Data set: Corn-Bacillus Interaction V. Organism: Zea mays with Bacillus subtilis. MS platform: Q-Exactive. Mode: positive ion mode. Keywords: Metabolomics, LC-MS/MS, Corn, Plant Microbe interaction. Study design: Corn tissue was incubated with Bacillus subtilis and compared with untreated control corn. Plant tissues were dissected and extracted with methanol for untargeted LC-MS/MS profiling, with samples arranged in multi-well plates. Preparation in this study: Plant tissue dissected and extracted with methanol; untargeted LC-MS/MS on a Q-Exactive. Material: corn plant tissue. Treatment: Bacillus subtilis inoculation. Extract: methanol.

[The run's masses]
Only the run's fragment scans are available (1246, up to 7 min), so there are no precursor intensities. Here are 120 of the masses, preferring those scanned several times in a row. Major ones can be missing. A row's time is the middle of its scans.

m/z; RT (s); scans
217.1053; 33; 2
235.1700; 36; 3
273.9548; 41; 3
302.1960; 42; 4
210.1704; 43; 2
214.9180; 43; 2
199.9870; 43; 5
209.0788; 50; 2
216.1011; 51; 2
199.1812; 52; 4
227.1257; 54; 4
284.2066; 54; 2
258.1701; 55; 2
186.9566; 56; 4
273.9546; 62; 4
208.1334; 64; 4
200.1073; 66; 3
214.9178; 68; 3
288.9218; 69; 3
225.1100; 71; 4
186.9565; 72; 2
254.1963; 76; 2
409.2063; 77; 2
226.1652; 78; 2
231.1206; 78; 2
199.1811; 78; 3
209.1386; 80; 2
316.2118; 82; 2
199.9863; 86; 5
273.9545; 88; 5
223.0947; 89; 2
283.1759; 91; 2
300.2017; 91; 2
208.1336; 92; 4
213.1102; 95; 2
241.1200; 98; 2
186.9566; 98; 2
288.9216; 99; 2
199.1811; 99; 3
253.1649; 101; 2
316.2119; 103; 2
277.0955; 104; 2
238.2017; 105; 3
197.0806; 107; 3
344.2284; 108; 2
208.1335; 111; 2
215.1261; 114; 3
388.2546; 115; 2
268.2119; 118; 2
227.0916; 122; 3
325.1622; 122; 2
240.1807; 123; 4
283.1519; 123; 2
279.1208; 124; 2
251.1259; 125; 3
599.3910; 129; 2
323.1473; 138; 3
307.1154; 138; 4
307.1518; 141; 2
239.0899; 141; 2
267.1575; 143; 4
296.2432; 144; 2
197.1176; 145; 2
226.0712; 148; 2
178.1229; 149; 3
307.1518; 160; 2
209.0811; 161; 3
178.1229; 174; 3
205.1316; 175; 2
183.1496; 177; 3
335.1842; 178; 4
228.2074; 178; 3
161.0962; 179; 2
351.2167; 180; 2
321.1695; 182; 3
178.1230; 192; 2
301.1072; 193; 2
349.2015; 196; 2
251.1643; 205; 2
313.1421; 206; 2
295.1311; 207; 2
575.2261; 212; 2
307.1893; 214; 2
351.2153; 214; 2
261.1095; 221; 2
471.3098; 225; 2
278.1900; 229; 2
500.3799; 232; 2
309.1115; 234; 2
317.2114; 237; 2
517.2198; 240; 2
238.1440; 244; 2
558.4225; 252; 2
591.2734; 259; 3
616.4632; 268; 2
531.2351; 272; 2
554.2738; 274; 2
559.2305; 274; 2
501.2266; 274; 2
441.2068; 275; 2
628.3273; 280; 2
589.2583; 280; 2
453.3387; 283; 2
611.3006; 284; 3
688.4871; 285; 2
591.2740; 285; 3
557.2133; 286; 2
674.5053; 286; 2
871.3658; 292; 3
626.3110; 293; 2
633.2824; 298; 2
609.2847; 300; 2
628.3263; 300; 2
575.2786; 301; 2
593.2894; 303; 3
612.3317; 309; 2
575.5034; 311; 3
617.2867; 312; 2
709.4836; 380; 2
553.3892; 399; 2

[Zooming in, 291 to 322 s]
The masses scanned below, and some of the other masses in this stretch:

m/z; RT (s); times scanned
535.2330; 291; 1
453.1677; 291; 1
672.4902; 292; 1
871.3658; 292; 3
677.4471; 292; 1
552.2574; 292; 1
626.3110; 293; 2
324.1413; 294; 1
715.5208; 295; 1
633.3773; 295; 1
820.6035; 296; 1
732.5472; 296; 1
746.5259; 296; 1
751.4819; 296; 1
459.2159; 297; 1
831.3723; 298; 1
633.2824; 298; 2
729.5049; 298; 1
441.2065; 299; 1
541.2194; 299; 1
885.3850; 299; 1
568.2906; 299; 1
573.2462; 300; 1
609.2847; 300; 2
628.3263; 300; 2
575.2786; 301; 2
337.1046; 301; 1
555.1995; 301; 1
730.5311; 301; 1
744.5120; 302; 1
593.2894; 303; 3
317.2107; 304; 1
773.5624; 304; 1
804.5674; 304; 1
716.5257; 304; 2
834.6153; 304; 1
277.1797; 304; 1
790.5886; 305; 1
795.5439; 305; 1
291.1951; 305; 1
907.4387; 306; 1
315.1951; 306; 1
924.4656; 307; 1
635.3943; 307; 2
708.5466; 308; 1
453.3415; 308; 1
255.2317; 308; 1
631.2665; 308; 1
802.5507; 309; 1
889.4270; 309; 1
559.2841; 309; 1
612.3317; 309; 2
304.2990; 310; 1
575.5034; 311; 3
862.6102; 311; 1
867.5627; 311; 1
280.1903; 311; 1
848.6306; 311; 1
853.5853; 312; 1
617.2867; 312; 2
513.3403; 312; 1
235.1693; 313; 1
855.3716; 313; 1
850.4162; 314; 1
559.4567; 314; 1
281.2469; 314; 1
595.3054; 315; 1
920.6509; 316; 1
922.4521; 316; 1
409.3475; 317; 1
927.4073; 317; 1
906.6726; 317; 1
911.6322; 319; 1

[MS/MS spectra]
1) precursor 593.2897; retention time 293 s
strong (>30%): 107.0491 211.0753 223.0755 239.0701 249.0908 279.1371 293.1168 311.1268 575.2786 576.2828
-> Ion formula probably C38H41O6+.
Fragment ions:
107.0491 C7H7O+
211.0753 C14H11O2+
223.0755 C15H11O2+
239.0701 C15H11O3+
249.0908 C17H13O2+
279.1371 C19H19O2+
293.1168 C19H17O3+
311.1268 C19H19O4+
575.2786 C38H39O5+ loss of H2O

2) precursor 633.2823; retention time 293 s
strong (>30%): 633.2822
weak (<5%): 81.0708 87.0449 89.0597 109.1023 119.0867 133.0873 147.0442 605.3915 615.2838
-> Ion formula probably C38H42NaO7+. Another ion of the same compound would help confirm this.
Fragment ions:
81.0708 C6H9+
87.0449 C4H7O2+
147.0442 C9H7O2+
633.2822 precursor

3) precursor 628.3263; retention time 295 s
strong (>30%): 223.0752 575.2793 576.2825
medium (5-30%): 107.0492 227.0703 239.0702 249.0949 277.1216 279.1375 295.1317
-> Ion C38H46NO7+, likely [M+NH4]+ of C38H42O7; structure open. A better scan would help confirm this.
Fragment ions:
107.0492 C7H7O+
223.0752 C15H11O2+
227.0703 C14H11O3+
239.0702 C15H11O3+
277.1216 C19H17O2+
279.1375 C19H19O2+
575.2793 C38H39O5+ loss of 2 H2O + NH3

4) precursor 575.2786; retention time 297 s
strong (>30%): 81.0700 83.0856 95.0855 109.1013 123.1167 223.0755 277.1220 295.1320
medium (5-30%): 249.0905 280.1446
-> Comes out with scan 3, and the two masses fit one molecule, C38H42O7, as [M+NH4]+ there and [M+H-2H2O]+ here. From this scan alone: Fragments with one fitting formula: 123.1167 C9H15+, 109.1013 C8H13+, 95.0855 C7H11+, 83.0856 C6H11+, 81.0700 C6H9+. Formula candidates: C30H43N2O7S+ 0.17.

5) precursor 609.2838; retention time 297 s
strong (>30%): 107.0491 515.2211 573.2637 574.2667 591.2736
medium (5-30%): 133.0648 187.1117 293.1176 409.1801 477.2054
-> Ion formula probably C38H41O7+. A better scan would help confirm this.
Fragment ions:
107.0491 C7H7O+
133.0648 C9H9O+
187.1117 C13H15O+
293.1176 C19H17O3+
409.1801 C28H25O3+
477.2054 C32H29O4+
515.2211 C35H31O4+
573.2637 C38H37O5+ loss of 2 H2O
591.2736 C38H39O6+ loss of H2O

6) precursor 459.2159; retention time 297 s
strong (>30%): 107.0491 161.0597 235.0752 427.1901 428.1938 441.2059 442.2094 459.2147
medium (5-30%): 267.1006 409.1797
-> Mass differences fit H2O to 441.2059, CH4O to 427.1901. Fragments with one fitting formula: 107.0491 C7H7O+. Formula candidates: C21H35N2O7S+ 0.43.

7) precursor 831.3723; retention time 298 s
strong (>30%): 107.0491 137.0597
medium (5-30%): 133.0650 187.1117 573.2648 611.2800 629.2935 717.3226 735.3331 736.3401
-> Fragments with one fitting formula: 137.0597 C8H9O2+, 107.0491 C7H7O+.

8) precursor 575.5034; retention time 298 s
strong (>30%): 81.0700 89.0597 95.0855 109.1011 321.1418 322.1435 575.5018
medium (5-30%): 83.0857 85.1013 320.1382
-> Ion C37H67O4+, likely [M+H-H2O]+ of C37H68O5; structure open.
Fragment ions:
81.0700 C6H9+
83.0857 C6H11+
85.1013 C6H13+
95.0855 C7H11+
109.1011 C8H13+
575.5018 precursor

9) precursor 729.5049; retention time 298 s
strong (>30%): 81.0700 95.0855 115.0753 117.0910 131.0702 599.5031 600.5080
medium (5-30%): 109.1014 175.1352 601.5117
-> Fragments with one fitting formula: 131.0702 C6H11O3+, 117.0910 C6H13O2+, 115.0753 C6H11O2+, 109.1014 C8H13+, 95.0855 C7H11+, 81.0700 C6H9+.

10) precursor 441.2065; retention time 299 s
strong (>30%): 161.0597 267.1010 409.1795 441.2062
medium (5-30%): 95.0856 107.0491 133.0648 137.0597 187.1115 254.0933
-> Likely calcium adduct ion: CaC17H39NO7S+.

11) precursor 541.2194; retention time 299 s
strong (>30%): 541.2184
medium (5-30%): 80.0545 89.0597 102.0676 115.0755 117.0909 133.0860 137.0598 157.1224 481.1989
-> Mass differences fit C2H4O2 to 481.1989. Fragments with one fitting formula: 157.1224 C9H17O2+, 137.0598 C8H9O2+, 133.0860 C6H13O3+, 117.0909 C6H13O2+, 115.0755 C6H11O2+, 89.0597 C4H9O2+. Commonly read as 133.0860 (polyethylene glycol unit), 89.0597 (polyethylene glycol unit), though other structures fit.

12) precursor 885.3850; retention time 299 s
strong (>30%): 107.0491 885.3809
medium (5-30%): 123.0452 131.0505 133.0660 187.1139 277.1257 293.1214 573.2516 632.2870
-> Fragments with one fitting formula: 107.0491 C7H7O+.

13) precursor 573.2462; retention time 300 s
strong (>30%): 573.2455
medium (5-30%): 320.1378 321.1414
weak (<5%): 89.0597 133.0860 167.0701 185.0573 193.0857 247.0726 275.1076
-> Fragments with one fitting formula: 133.0860 C6H13O3+, 89.0597 C4H9O2+.

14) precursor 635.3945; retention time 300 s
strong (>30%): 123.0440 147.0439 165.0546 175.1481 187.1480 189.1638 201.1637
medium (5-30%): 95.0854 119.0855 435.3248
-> Ion C39H55O7+, likely [M+H]+ of C39H54O7; structure open.
Fragment ions:
95.0854 C7H11+
119.0855 C9H11+
123.0440 C7H7O2+
147.0439 C9H7O2+
165.0546 C9H9O3+
175.1481 C13H19+
187.1480 C14H19+
189.1638 C14H21+
201.1637 C15H21+
435.3248 C30H43O2+

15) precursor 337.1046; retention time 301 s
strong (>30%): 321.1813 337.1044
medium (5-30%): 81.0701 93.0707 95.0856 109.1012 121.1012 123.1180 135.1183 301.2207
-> Ion C18H18NaO5+, likely [M+Na]+ of C18H18O5; structure open.

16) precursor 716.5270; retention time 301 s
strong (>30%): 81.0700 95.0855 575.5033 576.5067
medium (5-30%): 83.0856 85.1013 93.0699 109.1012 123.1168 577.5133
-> Ion formula C39H75NO8P+; adduct and structure open.
Fragment ions:
81.0700 C6H9+
83.0856 C6H11+
85.1013 C6H13+
93.0699 C7H9+
95.0855 C7H11+
109.1012 C8H13+
123.1168 C9H15+
575.5033 C37H67O4+

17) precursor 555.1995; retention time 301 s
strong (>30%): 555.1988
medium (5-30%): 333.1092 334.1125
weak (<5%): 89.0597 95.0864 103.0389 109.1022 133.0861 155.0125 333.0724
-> Ion formula probably C31H32NaO8+.
Fragment ions:
95.0864 C7H11+
103.0389 C4H7O3+
333.0724 C18H14NaO5+
333.1092 C19H18NaO4+
555.1988 precursor

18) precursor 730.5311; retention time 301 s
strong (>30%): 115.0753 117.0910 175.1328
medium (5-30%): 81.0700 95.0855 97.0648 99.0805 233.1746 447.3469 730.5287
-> Ion C36H76NO13+, likely [M+NH4]+ of C36H72O13; structure open. A better scan would help confirm this.
Fragment ions:
81.0700 C6H9+
95.0855 C7H11+
97.0648 C6H9O+
99.0805 C6H11O+
115.0753 C6H11O2+
117.0910 C6H13O2+
175.1328 C9H19O3+
233.1746 C12H25O4+
730.5287 precursor

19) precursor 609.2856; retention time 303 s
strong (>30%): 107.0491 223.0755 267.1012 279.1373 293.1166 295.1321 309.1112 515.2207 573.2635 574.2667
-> Ion C38H41O7+, likely [M+H]+ of C38H40O7; structure open.
Fragment ions:
107.0491 C7H7O+
223.0755 C15H11O2+
267.1012 C17H15O3+
279.1373 C19H19O2+
293.1166 C19H17O3+
295.1321 C19H19O3+
309.1112 C19H17O4+
515.2207 C35H31O4+
573.2635 C38H37O5+ loss of 2 H2O

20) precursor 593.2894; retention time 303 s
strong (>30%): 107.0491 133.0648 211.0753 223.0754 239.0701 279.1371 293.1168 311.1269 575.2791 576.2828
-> Ion formula probably C38H41O6+.
Fragment ions:
107.0491 C7H7O+
133.0648 C9H9O+
211.0753 C14H11O2+
223.0754 C15H11O2+
239.0701 C15H11O3+
279.1371 C19H19O2+
293.1168 C19H17O3+
311.1269 C19H19O4+
575.2791 C38H39O5+ loss of H2O

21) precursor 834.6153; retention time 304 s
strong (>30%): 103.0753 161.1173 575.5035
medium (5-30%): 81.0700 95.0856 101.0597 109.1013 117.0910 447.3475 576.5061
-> Ion formula probably C41H88NO15+. The call may need more than this one scan.
Candidates for C41H84O15 [M+NH4]+, with the chance of each:
0.22 CCCCCCCCCCCCCOCCOCCOCCOCCOCCOCCOCCOCCOCCOCCOCCOCCOCCOCCO
0.07 CC(C)CCCCCCCCCCOCCOCCOCCOCCOCCOCCOCCOCCOCCOCCOCCOCCOCCOCCO
0.71 other
Fragment ions:
81.0700 C6H9+
95.0856 C7H11+
101.0597 C5H9O2+
103.0753 C5H11O2+
109.1013 C8H13+
117.0910 C6H13O2+
161.1173 C8H17O3+
447.3475 C28H47O4+

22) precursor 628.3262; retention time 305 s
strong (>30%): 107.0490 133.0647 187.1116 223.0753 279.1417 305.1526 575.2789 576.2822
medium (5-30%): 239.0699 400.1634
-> Ion C38H46NO7+, likely [M+NH4]+ of C38H42O7; structure open.
Candidates for C38H42O7 [M+NH4]+, with the chance of each:
0.11 Oc1ccc(C=CC(C(O)CCCc2ccc(O)cc2)C2C(O)CC(CCc3ccc(O)cc3)OC2c2ccc(O)cc2)cc1
0.89 other
Fragment ions:
107.0490 C7H7O+
133.0647 C9H9O+
187.1116 C13H15O+
223.0753 C15H11O2+
239.0699 C15H11O3+
575.2789 C38H39O5+ loss of 2 H2O + NH3

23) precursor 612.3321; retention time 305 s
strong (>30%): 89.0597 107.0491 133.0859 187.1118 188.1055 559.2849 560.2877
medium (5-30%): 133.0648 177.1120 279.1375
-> Ion C38H46NO6+, likely [M+NH4]+ of C38H42O6; structure open. A better scan would help confirm this.
Fragment ions:
107.0491 C7H7O+
133.0648 C9H9O+
187.1118 C13H15O+
279.1375 C19H19O2+
559.2849 C38H39O4+ loss of 2 H2O + NH3

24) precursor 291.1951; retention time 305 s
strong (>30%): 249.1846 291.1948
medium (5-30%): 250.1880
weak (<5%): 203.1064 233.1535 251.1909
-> Ion formula C18H27O3+; adduct and structure open.
Fragment ions:
249.1846 C16H25O2+ loss of C2H2O
291.1948 precursor

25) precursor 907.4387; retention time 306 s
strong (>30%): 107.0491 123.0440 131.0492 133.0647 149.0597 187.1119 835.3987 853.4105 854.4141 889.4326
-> Fragments with one fitting formula: 123.0440 C7H7O2+, 107.0491 C7H7O+.

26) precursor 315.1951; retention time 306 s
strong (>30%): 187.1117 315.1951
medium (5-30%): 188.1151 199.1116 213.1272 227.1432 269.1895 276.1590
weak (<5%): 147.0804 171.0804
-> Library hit: 1,4a-dimethyl-9-oxo-7-propan-2-yl-3,4,10,10a-tetrahydro-2H-phenanthrene-1-carboxylic acid; C20H26O3; [M+H]+; CC(C)c1ccc2c(c1)C(=O)CC1C(C)(C(=O)O)CCCC21C.
Fragment ions:
147.0804 C10H11O+
171.0804 C12H11O+
187.1117 C13H15O+
199.1116 C14H15O+
213.1272 C15H17O+
227.1432 C16H19O+ loss of C4H8O2
269.1895 C19H25O+ loss of CH2O2
315.1951 precursor

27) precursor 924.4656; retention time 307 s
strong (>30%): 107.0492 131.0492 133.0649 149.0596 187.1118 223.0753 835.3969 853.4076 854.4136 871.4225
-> Fragments with one fitting formula: 107.0492 C7H7O+.

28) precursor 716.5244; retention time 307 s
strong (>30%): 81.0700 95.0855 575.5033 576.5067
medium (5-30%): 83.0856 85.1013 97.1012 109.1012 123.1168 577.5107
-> Level 3: PE 34:2 | C39H74NO8P | [M+H]+.
Fragment ions:
81.0700 C6H9+
83.0856 C6H11+
85.1013 C6H13+
95.0855 C7H11+
97.1012 C7H13+
109.1012 C8H13+
123.1168 C9H15+
575.5033 C37H67O4+

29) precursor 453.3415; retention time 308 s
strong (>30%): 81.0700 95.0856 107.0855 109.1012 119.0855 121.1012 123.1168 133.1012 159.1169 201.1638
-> Fragments with one fitting formula: 159.1169 C12H15+, 133.1012 C10H13+, 123.1168 C9H15+, 121.1012 C9H13+, 119.0855 C9H11+, 109.1012 C8H13+, 107.0855 C8H11+, 95.0856 C7H11+, 81.0700 C6H9+. Formula candidates: C23H49O8+ 0.40; C27H49O3S+ 0.09.

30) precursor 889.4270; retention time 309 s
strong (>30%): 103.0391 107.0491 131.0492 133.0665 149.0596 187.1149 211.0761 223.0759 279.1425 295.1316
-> Fragments with one fitting formula: 107.0491 C7H7O+, 103.0391 C4H7O3+.

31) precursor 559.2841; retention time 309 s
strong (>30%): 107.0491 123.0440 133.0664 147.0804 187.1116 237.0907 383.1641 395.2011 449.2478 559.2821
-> Appears at about the same time as scan 23, and the two masses fit one molecule, C38H42O6, as [M+NH4]+ there and [M+H-2H2O]+ here. Without that clue: Fragments with one fitting formula: 123.0440 C7H7O2+, 107.0491 C7H7O+.

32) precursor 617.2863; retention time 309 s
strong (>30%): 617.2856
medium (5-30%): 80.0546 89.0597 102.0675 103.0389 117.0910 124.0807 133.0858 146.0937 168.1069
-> Elutes with scan 23, and the two masses fit one molecule, C38H42O6, as [M+NH4]+ there and [M+Na]+ here. The ion is then C38H42NaO6+.
Fragment ions:
103.0389 C4H7O3+
117.0910 C6H13O2+
617.2856 precursor

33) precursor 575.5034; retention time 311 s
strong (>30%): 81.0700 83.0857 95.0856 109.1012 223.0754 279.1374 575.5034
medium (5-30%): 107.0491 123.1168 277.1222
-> Ion C37H67O4+, likely [M+H-H2O]+ of C37H68O5; structure open. Likely class: Glycerolipids.
Fragment ions:
81.0700 C6H9+
83.0857 C6H11+
95.0856 C7H11+
107.0491 C7H7O+
109.1012 C8H13+
123.1168 C9H15+
575.5034 precursor

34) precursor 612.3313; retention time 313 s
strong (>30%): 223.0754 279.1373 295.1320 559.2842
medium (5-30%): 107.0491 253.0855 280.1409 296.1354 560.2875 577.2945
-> Mass differences fit H2O + NH3 to 577.2945. Fragments with one fitting formula: 107.0491 C7H7O+.

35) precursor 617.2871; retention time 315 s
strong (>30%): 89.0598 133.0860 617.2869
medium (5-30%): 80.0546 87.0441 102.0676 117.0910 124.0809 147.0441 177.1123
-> Appears at about the same time as scan 23, and together they fit one molecule, C38H42O6, as [M+NH4]+ there and [M+Na]+ here. Going by this scan only: Fragments with one fitting formula: 133.0860 C6H13O3+, 117.0910 C6H13O2+, 89.0598 C4H9O2+, 87.0441 C4H7O2+. Commonly read as 133.0860 (polyethylene glycol unit), 89.0598 (polyethylene glycol unit), though other structures fit.

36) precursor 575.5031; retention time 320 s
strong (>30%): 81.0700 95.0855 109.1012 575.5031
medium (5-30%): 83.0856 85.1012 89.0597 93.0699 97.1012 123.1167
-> Ion C37H67O4+, likely [M+H-H2O]+ of C37H68O5; structure open. Likely class: Glycerolipids.
Fragment ions:
81.0700 C6H9+
83.0856 C6H11+
85.1012 C6H13+
93.0699 C7H9+
95.0855 C7H11+
97.1012 C7H13+
109.1012 C8H13+
123.1167 C9H15+
575.5031 precursor

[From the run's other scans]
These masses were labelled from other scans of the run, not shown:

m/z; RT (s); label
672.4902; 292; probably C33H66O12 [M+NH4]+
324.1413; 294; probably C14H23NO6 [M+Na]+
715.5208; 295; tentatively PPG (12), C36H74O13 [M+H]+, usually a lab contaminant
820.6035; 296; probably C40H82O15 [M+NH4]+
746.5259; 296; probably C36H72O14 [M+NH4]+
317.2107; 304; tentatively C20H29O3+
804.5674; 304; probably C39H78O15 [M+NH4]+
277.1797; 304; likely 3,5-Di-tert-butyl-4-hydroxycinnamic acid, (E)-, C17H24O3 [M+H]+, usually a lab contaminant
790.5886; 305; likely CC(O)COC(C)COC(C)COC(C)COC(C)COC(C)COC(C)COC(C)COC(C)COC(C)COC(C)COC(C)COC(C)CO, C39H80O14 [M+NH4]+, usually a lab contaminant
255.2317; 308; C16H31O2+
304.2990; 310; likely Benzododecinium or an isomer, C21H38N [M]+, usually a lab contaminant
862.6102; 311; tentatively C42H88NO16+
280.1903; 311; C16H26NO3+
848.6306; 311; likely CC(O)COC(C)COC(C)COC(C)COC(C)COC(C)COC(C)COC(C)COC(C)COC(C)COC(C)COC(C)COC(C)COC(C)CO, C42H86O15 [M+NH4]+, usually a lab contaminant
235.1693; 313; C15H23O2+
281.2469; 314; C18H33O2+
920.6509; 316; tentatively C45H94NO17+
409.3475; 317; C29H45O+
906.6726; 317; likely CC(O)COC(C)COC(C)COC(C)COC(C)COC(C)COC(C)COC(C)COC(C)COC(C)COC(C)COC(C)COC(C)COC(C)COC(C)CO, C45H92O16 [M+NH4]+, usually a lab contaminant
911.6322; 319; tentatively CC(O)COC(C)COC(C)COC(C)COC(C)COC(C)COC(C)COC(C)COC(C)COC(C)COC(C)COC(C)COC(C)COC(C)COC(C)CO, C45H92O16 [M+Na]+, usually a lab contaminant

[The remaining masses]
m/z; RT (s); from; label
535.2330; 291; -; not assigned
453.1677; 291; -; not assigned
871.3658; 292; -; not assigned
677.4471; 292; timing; probably [M+Na]+ of the molecule that gives 672.4902 (C33H66O12)
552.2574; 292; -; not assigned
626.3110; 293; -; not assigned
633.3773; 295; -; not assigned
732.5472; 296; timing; probably [M+NH4]+ of the molecule that gives 715.5208 (tentatively PPG (12)), usually a lab contaminant
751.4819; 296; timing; probably [M+Na]+ of the molecule that gives 746.5259 (C36H72O14)
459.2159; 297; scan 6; not assigned
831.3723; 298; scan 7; not assigned
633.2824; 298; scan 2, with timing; probably [M+Na]+ of the molecule that gives 628.3263 (C38H42O7)
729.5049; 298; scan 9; not assigned
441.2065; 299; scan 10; probably a calcium adduct ion
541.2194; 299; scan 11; not assigned
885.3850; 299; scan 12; not assigned
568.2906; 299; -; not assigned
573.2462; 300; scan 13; not assigned
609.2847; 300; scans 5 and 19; probably C38H40O7 [M+H]+
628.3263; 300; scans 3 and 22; probably C38H42O7 [M+NH4]+
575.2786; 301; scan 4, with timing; probably [M+H-2H2O]+ of the molecule that gives 628.3263 (C38H42O7)
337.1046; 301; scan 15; probably C18H18O5 [M+Na]+
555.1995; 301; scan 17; tentatively C31H32NaO8+
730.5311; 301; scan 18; probably C36H72O13 [M+NH4]+
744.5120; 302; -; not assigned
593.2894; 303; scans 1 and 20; tentatively C38H41O6+
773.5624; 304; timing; probably [M+H]+ of the molecule that gives 790.5886 (C39H80O14), usually a lab contaminant
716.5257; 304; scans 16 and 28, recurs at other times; PE 34:2, C39H74NO8P [M+H]+ (perhaps background, or a peak's tail)
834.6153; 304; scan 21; tentatively C41H88NO15+
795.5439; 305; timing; probably [M+Na]+ of the molecule that gives 790.5886 (C39H80O14), usually a lab contaminant
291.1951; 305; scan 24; C18H27O3+
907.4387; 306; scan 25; not assigned
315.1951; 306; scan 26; putatively 1,4a-dimethyl-9-oxo-7-propan-2-yl-3,4,10,10a-tetrahydro-2H-phenanthrene-1-carboxylic acid, C20H26O3 [M+H]+
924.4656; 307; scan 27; not assigned
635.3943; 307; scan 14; probably C39H54O7 [M+H]+
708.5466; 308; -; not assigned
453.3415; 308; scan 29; not assigned
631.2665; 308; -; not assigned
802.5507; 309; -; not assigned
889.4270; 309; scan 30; not assigned
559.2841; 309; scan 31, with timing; probably [M+H-2H2O]+ of the molecule that gives 612.3317 (C38H42O6)
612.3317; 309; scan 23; probably C38H42O6 [M+NH4]+
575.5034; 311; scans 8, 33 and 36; probably C37H68O5 [M+H-H2O]+
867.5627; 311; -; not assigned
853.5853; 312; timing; probably [M+Na]+ of the molecule that gives 848.6306 (C42H86O15), usually a lab contaminant
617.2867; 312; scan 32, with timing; probably [M+Na]+ of the molecule that gives 612.3317 (C38H42O6)
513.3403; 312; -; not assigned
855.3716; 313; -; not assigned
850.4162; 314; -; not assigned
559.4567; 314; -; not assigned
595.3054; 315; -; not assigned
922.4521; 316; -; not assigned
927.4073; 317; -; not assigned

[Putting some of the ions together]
- At 292 s, 2 masses probably come from one molecule, C33H66O12: 672.4902 [M+NH4]+ and 677.4471 [M+Na]+.
- At 295 s, 2 masses probably come from one molecule, tentatively PPG (12) (C36H74O13), usually a lab contaminant: 715.5208 [M+H]+ and 732.5472 [M+NH4]+.
- At 296 s, 2 masses probably come from one molecule, C36H72O14: 746.5259 [M+NH4]+ and 751.4819 [M+Na]+.
- At 300 s, 3 masses probably come from one molecule, C38H42O7: 628.3263 [M+NH4]+, 633.2824 [M+Na]+ and 575.2786 [M+H-2H2O]+.
- At 305 s, 3 masses probably come from one molecule, likely CC(O)COC(C)COC(C)COC(C)COC(C)COC(C)COC(C)COC(C)COC(C)COC(C)COC(C)COC(C)COC(C)CO (C39H80O14), usually a lab contaminant: 790.5886 [M+NH4]+, 773.5624 [M+H]+ and 795.5439 [M+Na]+.
- At 309 s, 3 masses probably come from one molecule, C38H42O6: 612.3317 [M+NH4]+, 617.2867 [M+Na]+ and 559.2841 [M+H-2H2O]+.
- At 311 s, 2 masses probably come from one molecule, likely CC(O)COC(C)COC(C)COC(C)COC(C)COC(C)COC(C)COC(C)COC(C)COC(C)COC(C)COC(C)COC(C)COC(C)CO (C42H86O15), usually a lab contaminant: 848.6306 [M+NH4]+ and 853.5853 [M+Na]+.